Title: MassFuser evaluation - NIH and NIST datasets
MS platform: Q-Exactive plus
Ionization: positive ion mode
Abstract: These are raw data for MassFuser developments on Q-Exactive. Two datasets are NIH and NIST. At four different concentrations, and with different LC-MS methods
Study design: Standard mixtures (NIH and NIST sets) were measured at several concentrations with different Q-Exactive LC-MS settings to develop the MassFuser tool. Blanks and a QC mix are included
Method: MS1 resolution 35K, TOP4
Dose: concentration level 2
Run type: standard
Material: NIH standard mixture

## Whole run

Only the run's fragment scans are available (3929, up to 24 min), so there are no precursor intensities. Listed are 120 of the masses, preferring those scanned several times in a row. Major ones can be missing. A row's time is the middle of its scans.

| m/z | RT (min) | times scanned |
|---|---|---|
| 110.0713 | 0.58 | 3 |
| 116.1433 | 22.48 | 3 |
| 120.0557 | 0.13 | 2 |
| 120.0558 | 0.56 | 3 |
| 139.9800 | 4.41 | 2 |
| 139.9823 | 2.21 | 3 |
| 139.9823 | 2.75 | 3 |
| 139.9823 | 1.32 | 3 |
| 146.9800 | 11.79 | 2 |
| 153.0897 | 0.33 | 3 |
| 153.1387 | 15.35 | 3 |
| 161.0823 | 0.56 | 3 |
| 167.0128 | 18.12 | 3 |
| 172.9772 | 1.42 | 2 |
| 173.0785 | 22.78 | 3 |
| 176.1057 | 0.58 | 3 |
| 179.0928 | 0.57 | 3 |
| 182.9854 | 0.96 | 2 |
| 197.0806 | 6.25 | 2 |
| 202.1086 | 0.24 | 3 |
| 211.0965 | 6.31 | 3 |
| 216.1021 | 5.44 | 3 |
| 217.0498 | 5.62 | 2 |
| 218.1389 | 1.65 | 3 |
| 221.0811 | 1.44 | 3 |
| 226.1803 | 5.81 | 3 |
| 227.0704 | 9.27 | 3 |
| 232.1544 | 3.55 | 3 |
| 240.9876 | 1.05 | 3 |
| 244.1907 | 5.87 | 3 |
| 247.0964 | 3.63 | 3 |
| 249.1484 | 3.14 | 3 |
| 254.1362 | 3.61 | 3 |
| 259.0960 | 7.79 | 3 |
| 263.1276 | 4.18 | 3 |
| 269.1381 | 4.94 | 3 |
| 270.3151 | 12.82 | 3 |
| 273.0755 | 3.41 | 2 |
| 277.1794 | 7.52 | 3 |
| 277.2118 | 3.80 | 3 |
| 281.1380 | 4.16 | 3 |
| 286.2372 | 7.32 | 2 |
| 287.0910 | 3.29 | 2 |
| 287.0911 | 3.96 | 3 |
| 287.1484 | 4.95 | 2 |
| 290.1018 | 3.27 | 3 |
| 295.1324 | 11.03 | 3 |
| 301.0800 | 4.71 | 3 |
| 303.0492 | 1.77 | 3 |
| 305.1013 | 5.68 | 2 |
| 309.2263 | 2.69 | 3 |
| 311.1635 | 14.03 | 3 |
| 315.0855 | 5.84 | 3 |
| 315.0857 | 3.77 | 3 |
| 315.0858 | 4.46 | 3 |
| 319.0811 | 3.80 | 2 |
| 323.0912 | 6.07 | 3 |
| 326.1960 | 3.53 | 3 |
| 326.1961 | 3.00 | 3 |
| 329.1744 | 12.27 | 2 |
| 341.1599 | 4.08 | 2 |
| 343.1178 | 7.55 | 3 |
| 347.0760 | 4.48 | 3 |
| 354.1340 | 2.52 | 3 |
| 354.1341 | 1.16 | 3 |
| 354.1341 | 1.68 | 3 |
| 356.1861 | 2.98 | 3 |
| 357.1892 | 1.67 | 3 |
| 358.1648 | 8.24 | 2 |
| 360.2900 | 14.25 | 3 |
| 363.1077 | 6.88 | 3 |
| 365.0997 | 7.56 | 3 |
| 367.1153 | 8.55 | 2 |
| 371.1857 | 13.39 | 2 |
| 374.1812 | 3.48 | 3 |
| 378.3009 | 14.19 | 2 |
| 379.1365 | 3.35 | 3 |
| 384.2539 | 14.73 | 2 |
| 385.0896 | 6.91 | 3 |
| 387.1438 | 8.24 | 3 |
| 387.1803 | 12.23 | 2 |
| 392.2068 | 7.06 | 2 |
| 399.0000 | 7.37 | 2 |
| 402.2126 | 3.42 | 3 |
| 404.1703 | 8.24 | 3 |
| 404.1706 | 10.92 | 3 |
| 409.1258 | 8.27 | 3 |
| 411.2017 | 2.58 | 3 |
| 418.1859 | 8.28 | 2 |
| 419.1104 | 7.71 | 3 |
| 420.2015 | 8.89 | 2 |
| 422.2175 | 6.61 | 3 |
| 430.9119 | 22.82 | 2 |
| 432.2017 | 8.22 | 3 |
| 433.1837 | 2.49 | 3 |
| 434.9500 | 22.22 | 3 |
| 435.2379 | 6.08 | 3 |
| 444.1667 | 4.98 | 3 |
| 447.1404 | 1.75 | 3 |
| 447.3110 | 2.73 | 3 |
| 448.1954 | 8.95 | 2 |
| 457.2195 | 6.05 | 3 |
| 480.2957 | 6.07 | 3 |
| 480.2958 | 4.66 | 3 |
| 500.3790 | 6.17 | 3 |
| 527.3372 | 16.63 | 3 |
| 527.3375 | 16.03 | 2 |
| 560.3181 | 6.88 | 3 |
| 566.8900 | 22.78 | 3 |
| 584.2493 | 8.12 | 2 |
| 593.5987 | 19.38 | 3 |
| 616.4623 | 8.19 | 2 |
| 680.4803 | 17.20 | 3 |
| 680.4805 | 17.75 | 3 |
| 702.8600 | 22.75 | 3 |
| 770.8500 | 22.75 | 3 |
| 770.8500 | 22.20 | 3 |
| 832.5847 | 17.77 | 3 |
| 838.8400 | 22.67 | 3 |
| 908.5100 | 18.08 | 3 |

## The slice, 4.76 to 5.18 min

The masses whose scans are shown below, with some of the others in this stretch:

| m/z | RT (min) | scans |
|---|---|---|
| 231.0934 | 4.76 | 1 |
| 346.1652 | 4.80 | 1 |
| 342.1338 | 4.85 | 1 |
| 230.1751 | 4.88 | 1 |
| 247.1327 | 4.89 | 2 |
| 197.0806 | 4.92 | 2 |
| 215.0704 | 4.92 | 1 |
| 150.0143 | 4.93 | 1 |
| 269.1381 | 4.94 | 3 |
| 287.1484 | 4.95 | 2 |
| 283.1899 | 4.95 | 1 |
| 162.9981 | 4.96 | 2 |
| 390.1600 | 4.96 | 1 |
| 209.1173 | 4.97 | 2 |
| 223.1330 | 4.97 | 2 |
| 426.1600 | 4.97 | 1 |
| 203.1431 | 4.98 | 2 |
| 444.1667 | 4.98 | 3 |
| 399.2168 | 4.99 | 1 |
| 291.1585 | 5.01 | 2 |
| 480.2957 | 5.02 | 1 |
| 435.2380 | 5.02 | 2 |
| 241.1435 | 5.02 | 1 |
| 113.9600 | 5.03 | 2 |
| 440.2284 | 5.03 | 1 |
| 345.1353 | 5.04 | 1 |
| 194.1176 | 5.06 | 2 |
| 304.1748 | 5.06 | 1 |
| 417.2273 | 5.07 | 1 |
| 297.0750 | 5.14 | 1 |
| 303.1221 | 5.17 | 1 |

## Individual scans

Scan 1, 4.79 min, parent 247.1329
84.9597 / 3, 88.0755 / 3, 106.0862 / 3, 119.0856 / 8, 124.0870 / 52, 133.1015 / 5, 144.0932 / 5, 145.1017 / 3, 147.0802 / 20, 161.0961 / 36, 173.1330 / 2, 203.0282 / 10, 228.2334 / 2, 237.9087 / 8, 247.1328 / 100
Best ion formula, uncertain: C15H19O3+.
Peak formulas, by exact mass:
  119.0856 = C9H11+
  133.1015 = C10H13+
  145.1017 = C11H13+
  147.0802 = C10H11O+
  161.0961 = C11H13O+
  173.1330 = C13H17+
  247.1328 = C15H19O3+ (precursor)
Candidates for C15H18O3 [M+H]+, with the chance of each:
  Leucodin, CC1=CC(=O)C2=C(C)CCC3C(C)C(=O)OC3C12, p=0.23
  CC(=O)CC12CC(=O)C(C)C1C1CC=CC1C2=O, p=0.11
  CC1=CC(=O)C2C(C)=CC3OC(=O)C(C)C3CC12, p=0.10
  not listed, p=0.56

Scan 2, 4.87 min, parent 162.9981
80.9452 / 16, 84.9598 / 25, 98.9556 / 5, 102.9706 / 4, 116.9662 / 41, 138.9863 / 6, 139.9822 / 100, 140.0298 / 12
Reads as inorganic or metal-containing ion.

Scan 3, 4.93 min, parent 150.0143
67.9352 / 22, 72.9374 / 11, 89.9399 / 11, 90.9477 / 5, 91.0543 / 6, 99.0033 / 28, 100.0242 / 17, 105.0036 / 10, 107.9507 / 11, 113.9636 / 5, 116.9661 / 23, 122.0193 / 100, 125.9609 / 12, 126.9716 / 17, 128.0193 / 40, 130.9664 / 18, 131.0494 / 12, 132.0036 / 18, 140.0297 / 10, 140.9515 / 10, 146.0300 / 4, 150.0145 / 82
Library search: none. No formula scored well. Mass differences fit H2O to 132.0036, CO to 122.0193.

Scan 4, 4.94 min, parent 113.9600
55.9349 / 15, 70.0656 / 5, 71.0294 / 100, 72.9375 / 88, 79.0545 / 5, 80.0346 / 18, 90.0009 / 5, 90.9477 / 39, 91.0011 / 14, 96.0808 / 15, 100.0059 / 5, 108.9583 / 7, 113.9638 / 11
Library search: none. No formula scored well.

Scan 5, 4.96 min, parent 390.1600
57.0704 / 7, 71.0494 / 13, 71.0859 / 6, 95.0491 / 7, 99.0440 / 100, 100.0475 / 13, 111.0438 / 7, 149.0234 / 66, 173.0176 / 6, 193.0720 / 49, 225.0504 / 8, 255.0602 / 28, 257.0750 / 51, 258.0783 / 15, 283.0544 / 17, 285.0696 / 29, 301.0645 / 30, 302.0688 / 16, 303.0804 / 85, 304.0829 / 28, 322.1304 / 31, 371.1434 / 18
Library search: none. No formula scored well. By mass alone: 99.0440 C5H7O2+, 95.0491 C6H7O+, 71.0859 C5H11+, 71.0494 C4H7O+, 57.0704 C4H9+.

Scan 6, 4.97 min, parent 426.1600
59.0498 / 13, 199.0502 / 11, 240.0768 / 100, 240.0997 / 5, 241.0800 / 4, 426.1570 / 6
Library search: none. No formula scored well. By mass alone: 59.0498 C3H7O+.

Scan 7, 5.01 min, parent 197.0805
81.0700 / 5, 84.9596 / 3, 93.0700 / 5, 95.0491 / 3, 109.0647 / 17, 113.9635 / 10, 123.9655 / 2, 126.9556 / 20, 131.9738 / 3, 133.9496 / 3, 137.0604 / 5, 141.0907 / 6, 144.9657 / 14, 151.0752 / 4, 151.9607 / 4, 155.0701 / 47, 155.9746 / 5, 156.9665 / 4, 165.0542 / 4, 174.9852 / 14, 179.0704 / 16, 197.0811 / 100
Ion C10H13O4+, likely [M+H]+ of C10H12O4; structure open.
Peak formulas, by exact mass:
  81.0700 = C6H9+
  93.0700 = C7H9+
  95.0491 = C6H7O+
  109.0647 = C7H9O+
  137.0604 = C8H9O2+
  141.0907 = C8H13O2+
  151.0752 = C9H11O2+
  155.0701 = C8H11O3+
  165.0542 = C9H9O3+
  179.0704 = C10H11O3+
  197.0811 = C10H13O4+ (precursor)

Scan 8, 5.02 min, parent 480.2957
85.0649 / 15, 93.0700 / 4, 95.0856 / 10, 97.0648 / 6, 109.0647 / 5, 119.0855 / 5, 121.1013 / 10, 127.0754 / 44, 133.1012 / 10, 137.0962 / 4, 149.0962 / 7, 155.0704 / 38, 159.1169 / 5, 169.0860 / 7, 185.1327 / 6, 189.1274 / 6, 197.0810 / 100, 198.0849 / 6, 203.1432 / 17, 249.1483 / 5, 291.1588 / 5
Ion C26H42NO7+, likely [M+NH4]+ of C26H38O7; structure open.
Peak formulas, by exact mass:
  85.0649 = C5H9O+
  93.0700 = C7H9+
  95.0856 = C7H11+
  97.0648 = C6H9O+
  109.0647 = C7H9O+
  119.0855 = C9H11+
  121.1013 = C9H13+
  127.0754 = C7H11O2+
  133.1012 = C10H13+
  137.0962 = C9H13O+
  149.0962 = C10H13O+
  155.0704 = C8H11O3+
  159.1169 = C12H15+
  169.0860 = C9H13O3+
  185.1327 = C14H17+
  189.1274 = C13H17O+
  197.0810 = C10H13O4+
  203.1432 = C14H19O+
  249.1483 = C15H21O3+
  291.1588 = C17H23O4+
Candidates for C26H38O7 [M+NH4]+, with the chance of each:
  COc1c(C)c(C(C)(O)C=C(C)C(O)C(C)=CC2(C)OC(C)C3(C)C(C)OC23)oc(=O)c1C (in silico), p=0.11
  not listed, p=0.89

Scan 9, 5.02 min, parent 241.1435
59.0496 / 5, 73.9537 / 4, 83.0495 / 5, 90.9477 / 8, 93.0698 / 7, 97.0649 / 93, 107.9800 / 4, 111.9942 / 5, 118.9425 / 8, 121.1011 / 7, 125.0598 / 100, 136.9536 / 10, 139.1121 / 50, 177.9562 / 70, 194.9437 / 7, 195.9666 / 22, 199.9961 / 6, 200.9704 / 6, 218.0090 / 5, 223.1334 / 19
Composition C13H21O4+; not identified further.
Peak formulas, by exact mass:
  59.0496 = C3H7O+
  83.0495 = C5H7O+
  93.0698 = C7H9+
  97.0649 = C6H9O+
  121.1011 = C9H13+
  125.0598 = C7H9O2+
  139.1121 = C9H15O+
  223.1334 = C13H19O3+

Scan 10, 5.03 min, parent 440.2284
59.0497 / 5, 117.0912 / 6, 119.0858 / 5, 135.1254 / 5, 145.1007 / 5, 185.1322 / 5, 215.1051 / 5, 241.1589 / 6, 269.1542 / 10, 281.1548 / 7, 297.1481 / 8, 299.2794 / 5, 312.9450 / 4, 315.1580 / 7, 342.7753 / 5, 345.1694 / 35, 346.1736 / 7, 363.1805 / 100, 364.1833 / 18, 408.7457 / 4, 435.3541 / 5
Ion C22H34NO8+, likely [M+NH4]+ of C22H30O8; structure open.
Peak formulas, by exact mass:
  59.0497 = C3H7O+
  117.0912 = C6H13O2+
  119.0858 = C9H11+
  145.1007 = C11H13+
  185.1322 = C14H17+
  241.1589 = C17H21O+
  281.1548 = C19H21O2+
  297.1481 = C19H21O3+
  315.1580 = C19H23O4+
  345.1694 = C20H25O5+
  363.1805 = C20H27O6+

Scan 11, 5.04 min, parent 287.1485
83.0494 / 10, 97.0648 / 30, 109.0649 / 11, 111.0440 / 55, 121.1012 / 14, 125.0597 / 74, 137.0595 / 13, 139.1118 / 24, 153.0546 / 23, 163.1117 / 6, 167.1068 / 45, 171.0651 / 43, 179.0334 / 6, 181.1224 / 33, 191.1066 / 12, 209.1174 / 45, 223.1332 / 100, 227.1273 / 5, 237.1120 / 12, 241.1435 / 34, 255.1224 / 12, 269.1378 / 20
Neutral formula C14H22O6 ([M+H]+); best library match methyl 2-ethyl-4-[(3R,4R,5S)-5-hydroxy-4,5-dimethyl-2-oxooxolan-3-yl]-2-methyl-3-oxobutanoate, SMILES CCC(C)(C(=O)CC1C(=O)OC(C)(O)C1C)C(=O)OC.
Peak formulas, by exact mass:
  83.0494 = C5H7O+
  97.0648 = C6H9O+
  109.0649 = C7H9O+
  111.0440 = C6H7O2+
  121.1012 = C9H13+
  125.0597 = C7H9O2+
  137.0595 = C8H9O2+
  139.1118 = C9H15O+
  153.0546 = C8H9O3+
  163.1117 = C11H15O+
  167.1068 = C10H15O2+
  171.0651 = C8H11O4+ from *C(=O)CC1C(=O)OC(C)(O)C1C
  181.1224 = C11H17O2+
  191.1066 = C12H15O2+
  209.1174 = C12H17O3+
  223.1332 = C13H19O3+
  227.1273 = C12H19O4+ from *C(C)(CC)C(=O)CC1C(=O)OC(C)(O)C1C
  241.1435 = C13H21O4+

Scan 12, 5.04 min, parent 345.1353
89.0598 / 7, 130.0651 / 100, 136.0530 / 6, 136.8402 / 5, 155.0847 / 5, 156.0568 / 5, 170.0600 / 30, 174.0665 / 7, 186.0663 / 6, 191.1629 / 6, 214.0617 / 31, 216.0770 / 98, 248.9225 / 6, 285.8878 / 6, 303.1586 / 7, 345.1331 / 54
[M+H]+, C20H16N4O2, O=C1NCc2nc3ccccc3c(=O)n2C1Cc1c[nH]c2ccccc12, Glyantrypine [level 2].
Peak formulas, by exact mass:
  130.0651 = C9H8N+ indolylmethyl (quinolinium)
  170.0600 = C11H8NO+
  174.0665 = C9H8N3O+
  186.0663 = C10H8N3O+
  214.0617 = C11H8N3O2+ from *C1C(=O)NCc2nc3ccccc3c(=O)n21
  216.0770 = C11H10N3O2+ from *C1C(=O)NCc2nc3ccccc3c(=O)n21
  345.1331 = C20H17N4O2+ (precursor)

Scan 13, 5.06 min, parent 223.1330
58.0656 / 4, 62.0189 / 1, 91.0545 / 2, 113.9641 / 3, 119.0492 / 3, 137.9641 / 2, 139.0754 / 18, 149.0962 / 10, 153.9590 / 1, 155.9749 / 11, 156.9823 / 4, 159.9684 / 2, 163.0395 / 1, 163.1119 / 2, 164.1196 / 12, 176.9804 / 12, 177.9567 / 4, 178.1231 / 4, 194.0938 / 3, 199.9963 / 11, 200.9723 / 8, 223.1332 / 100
Best ion formula, uncertain: C13H19O3+. A better scan would help confirm this.

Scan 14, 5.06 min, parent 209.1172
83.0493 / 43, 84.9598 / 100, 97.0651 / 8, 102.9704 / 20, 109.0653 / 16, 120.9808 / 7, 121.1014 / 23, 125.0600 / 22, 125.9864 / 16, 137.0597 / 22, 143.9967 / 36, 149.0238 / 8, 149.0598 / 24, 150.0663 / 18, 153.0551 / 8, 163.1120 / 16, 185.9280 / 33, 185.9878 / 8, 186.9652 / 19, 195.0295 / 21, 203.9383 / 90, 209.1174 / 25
Composition C12H17O3+; not identified further. A better scan would help confirm this.

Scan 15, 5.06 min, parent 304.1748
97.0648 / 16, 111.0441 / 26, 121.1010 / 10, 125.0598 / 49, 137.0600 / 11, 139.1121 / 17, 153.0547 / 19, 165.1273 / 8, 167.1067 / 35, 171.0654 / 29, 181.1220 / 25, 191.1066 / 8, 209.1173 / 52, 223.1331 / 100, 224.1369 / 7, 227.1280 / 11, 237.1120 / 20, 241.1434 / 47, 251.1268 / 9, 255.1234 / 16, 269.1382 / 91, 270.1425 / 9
methyl 2-ethyl-4-[(3R,4R,5S)-5-hydroxy-4,5-dimethyl-2-oxooxolan-3-yl]-2-methyl-3-oxobutanoate, C14H22O6, [M+NH4]+, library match (level 2). SMILES CCC(C)(C(=O)CC1C(=O)OC(C)(O)C1C)C(=O)OC.
Peak formulas, by exact mass:
  97.0648 = C6H9O+
  111.0441 = C6H7O2+
  121.1010 = C9H13+
  125.0598 = C7H9O2+
  137.0600 = C8H9O2+
  139.1121 = C9H15O+
  153.0547 = C8H9O3+
  165.1273 = C11H17O+
  167.1067 = C10H15O2+
  171.0654 = C8H11O4+ from *C(=O)CC1C(=O)OC(C)(O)C1C
  181.1220 = C11H17O2+
  191.1066 = C12H15O2+
  209.1173 = C12H17O3+
  223.1331 = C13H19O3+
  227.1280 = C12H19O4+ from *C(C)(CC)C(=O)CC1C(=O)OC(C)(O)C1C
  237.1120 = C13H17O4+
  241.1434 = C13H21O4+
  255.1234 = C13H19O5+
  269.1382 = C14H21O5+

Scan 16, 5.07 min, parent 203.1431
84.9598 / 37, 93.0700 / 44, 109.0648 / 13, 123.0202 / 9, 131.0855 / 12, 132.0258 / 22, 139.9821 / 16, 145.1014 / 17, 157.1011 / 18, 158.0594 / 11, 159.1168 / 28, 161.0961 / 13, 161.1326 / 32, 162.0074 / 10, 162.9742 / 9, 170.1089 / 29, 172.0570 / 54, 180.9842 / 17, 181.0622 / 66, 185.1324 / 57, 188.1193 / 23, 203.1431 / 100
Composition C14H19O+; not identified further.
Peak formulas, by exact mass:
  93.0700 = C7H9+
  109.0648 = C7H9O+
  131.0855 = C10H11+
  145.1014 = C11H13+
  157.1011 = C12H13+
  159.1168 = C12H15+
  161.0961 = C11H13O+
  161.1326 = C12H17+
  170.1089 = C13H14+•
  185.1324 = C14H17+
  188.1193 = C13H16O+•
  203.1431 = C14H19O+ (precursor)

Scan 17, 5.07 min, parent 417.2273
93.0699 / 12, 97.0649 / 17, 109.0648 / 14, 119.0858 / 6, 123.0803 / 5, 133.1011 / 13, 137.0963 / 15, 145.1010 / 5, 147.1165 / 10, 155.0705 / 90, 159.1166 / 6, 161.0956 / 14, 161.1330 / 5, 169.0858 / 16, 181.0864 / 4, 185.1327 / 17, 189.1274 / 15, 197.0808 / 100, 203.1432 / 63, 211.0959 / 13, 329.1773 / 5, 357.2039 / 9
Composition C24H33O6+; not identified further.
Peak formulas, by exact mass:
  93.0699 = C7H9+
  97.0649 = C6H9O+
  109.0648 = C7H9O+
  119.0858 = C9H11+
  123.0803 = C8H11O+
  133.1011 = C10H13+
  137.0963 = C9H13O+
  145.1010 = C11H13+
  147.1165 = C11H15+
  155.0705 = C8H11O3+
  159.1166 = C12H15+
  161.0956 = C11H13O+
  161.1330 = C12H17+
  169.0858 = C9H13O3+
  181.0864 = C10H13O3+
  185.1327 = C14H17+
  189.1274 = C13H17O+
  197.0808 = C10H13O4+
  203.1432 = C14H19O+
  211.0959 = C11H15O4+

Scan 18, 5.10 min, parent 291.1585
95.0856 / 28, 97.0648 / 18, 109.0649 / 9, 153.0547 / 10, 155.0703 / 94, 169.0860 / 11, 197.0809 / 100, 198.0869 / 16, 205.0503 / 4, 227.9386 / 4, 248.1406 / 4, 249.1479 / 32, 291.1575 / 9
Ion C17H23O4+, likely [M+H]+ of C17H22O4; structure open.
Peak formulas, by exact mass:
  95.0856 = C7H11+
  97.0648 = C6H9O+
  109.0649 = C7H9O+
  153.0547 = C8H9O3+
  155.0703 = C8H11O3+
  169.0860 = C9H13O3+
  197.0809 = C10H13O4+
  205.0503 = C11H9O4+
  249.1479 = C15H21O3+
  291.1575 = C17H23O4+ (precursor)

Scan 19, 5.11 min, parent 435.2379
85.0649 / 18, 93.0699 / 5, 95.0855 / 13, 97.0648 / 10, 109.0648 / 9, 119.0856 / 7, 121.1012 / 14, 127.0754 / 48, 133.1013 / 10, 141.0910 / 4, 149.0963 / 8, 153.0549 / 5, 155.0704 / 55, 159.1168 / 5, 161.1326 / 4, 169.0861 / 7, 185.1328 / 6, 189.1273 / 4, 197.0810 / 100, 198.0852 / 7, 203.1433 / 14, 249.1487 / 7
Likely Verrucosidinol, COc1c(C)c(C(C)(O)C(O)C(C)=CC(C)=CC2(C)OC(C)C3(C)OC23)oc(=O)c1C or a close isomer (C24H34O7, [M+H]+).
Peak formulas, by exact mass:
  85.0649 = C5H9O+
  93.0699 = C7H9+
  95.0855 = C7H11+
  97.0648 = C6H9O+
  109.0648 = C7H9O+
  119.0856 = C9H11+
  121.1012 = C9H13+
  127.0754 = C7H11O2+
  133.1013 = C10H13+
  141.0910 = C8H13O2+
  149.0963 = C10H13O+
  153.0549 = C8H9O3+
  155.0704 = C8H11O3+
  159.1168 = C12H15+
  161.1326 = C12H17+
  169.0861 = C9H13O3+
  185.1328 = C14H17+
  189.1273 = C13H17O+
  197.0810 = C10H13O4+
  203.1433 = C14H19O+
  249.1487 = C15H21O3+

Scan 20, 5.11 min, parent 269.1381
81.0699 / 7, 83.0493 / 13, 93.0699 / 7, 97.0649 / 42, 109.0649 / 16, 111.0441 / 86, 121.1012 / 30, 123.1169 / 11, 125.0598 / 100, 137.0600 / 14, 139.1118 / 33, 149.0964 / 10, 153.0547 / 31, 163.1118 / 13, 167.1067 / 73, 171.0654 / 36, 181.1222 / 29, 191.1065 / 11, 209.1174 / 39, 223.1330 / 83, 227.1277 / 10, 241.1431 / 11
Elutes with scan 11, and together they fit one molecule, C14H22O6, as [M+H]+ there and [M+H-H2O]+ here. The ion is then C14H21O5+.
Peak formulas, by exact mass:
  81.0699 = C6H9+
  83.0493 = C5H7O+
  93.0699 = C7H9+
  97.0649 = C6H9O+
  109.0649 = C7H9O+
  111.0441 = C6H7O2+
  121.1012 = C9H13+
  123.1169 = C9H15+
  125.0598 = C7H9O2+
  137.0600 = C8H9O2+
  139.1118 = C9H15O+
  149.0964 = C10H13O+
  153.0547 = C8H9O3+
  163.1118 = C11H15O+
  167.1067 = C10H15O2+
  171.0654 = C8H11O4+
  181.1222 = C11H17O2+
  191.1065 = C12H15O2+
  209.1174 = C12H17O3+
  223.1330 = C13H19O3+
  227.1277 = C12H19O4+
  241.1431 = C13H21O4+

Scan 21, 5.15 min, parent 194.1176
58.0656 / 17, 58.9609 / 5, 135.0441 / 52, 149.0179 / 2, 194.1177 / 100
Tentatively (4-carboxyphenyl)methyl-trimethylazanium, C[N+](C)(C)Cc1ccc(C(=O)O)cc1 (C11H16NO2, [M]+).
Peak formulas, by exact mass:
  58.0656 = C3H8N+
  135.0441 = C8H7O2+
  194.1177 = C11H16NO2+ (precursor)
Candidates for C11H16NO2 [M]+, with the chance of each:
  (4-carboxyphenyl)methyl-trimethylazanium, C[N+](C)(C)Cc1ccc(C(=O)O)cc1, p=0.56
  (3-carboxyphenyl)methyl-trimethylazanium, C[N+](C)(C)Cc1cccc(C(=O)O)c1, p=0.06
  not listed, p=0.38

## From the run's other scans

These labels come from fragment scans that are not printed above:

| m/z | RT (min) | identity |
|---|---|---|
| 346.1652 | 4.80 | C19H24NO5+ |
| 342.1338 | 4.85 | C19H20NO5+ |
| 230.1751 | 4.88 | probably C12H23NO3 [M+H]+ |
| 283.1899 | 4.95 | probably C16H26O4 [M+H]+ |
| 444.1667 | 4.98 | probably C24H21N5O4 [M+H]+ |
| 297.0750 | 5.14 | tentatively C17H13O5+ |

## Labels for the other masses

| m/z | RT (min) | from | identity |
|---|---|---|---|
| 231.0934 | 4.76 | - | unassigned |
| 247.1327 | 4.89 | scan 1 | tentatively C15H19O3+ |
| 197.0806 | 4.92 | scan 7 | probably C10H12O4 [M+H]+ |
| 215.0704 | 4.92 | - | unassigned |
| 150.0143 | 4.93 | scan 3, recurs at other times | unassigned (perhaps background, or a peak's tail) |
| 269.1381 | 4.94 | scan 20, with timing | probably [M+H-H2O]+ of the molecule that gives 287.1484 (C14H22O6) |
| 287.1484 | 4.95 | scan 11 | putatively methyl 2-ethyl-4-[(3R,4R,5S)-5-hydroxy-4,5-dimethyl-2-oxooxolan-3-yl]-2-methyl-3-oxobutanoate, C14H22O6 [M+H]+ |
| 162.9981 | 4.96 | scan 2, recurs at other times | probably an inorganic or metal-containing ion (perhaps background, or a peak's tail) |
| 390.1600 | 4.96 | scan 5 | unassigned |
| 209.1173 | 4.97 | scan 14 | probably C12H17O3+ |
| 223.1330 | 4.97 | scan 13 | tentatively C13H19O3+ |
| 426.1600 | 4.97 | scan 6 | unassigned |
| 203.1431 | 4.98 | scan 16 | C14H19O+ |
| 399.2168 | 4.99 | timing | probably [M+H-2H2O]+ of the molecule that gives 435.2380 (likely Verrucosidinol or an isomer) |
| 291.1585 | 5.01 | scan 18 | probably C17H22O4 [M+H]+ |
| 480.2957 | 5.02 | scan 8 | probably C26H38O7 [M+NH4]+ |
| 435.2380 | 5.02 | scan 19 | likely Verrucosidinol or an isomer, C24H34O7 [M+H]+ |
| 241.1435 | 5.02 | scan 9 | C13H21O4+ |
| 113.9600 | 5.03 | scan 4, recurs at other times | unassigned (perhaps background, or a peak's tail) |
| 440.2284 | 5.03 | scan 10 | probably C22H30O8 [M+NH4]+ |
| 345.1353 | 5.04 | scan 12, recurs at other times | putatively Glyantrypine, C20H16N4O2 [M+H]+ (perhaps background, or a peak's tail) |
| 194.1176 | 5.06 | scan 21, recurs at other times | tentatively (4-carboxyphenyl)methyl-trimethylazanium, C11H16NO2 [M]+, usually a lab contaminant (perhaps background, or a peak's tail) |
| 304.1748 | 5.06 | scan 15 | putatively methyl 2-ethyl-4-[(3R,4R,5S)-5-hydroxy-4,5-dimethyl-2-oxooxolan-3-yl]-2-methyl-3-oxobutanoate, C14H22O6 [M+NH4]+ |
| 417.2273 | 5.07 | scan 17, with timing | probably [M+H-H2O]+ of the molecule that gives 435.2380 (likely Verrucosidinol or an isomer) |
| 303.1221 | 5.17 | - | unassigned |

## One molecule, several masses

- At 4.95 min, 2 masses probably come from one molecule, putatively methyl 2-ethyl-4-[(3R,4R,5S)-5-hydroxy-4,5-dimethyl-2-oxooxolan-3-yl]-2-methyl-3-oxobutanoate (C14H22O6): 287.1484 [M+H]+ and 269.1381 [M+H-H2O]+.
- At 5.02 min, 3 masses probably come from one molecule, likely Verrucosidinol or an isomer (C24H34O7): 435.2380 [M+H]+, 417.2273 [M+H-H2O]+ and 399.2168 [M+H-2H2O]+.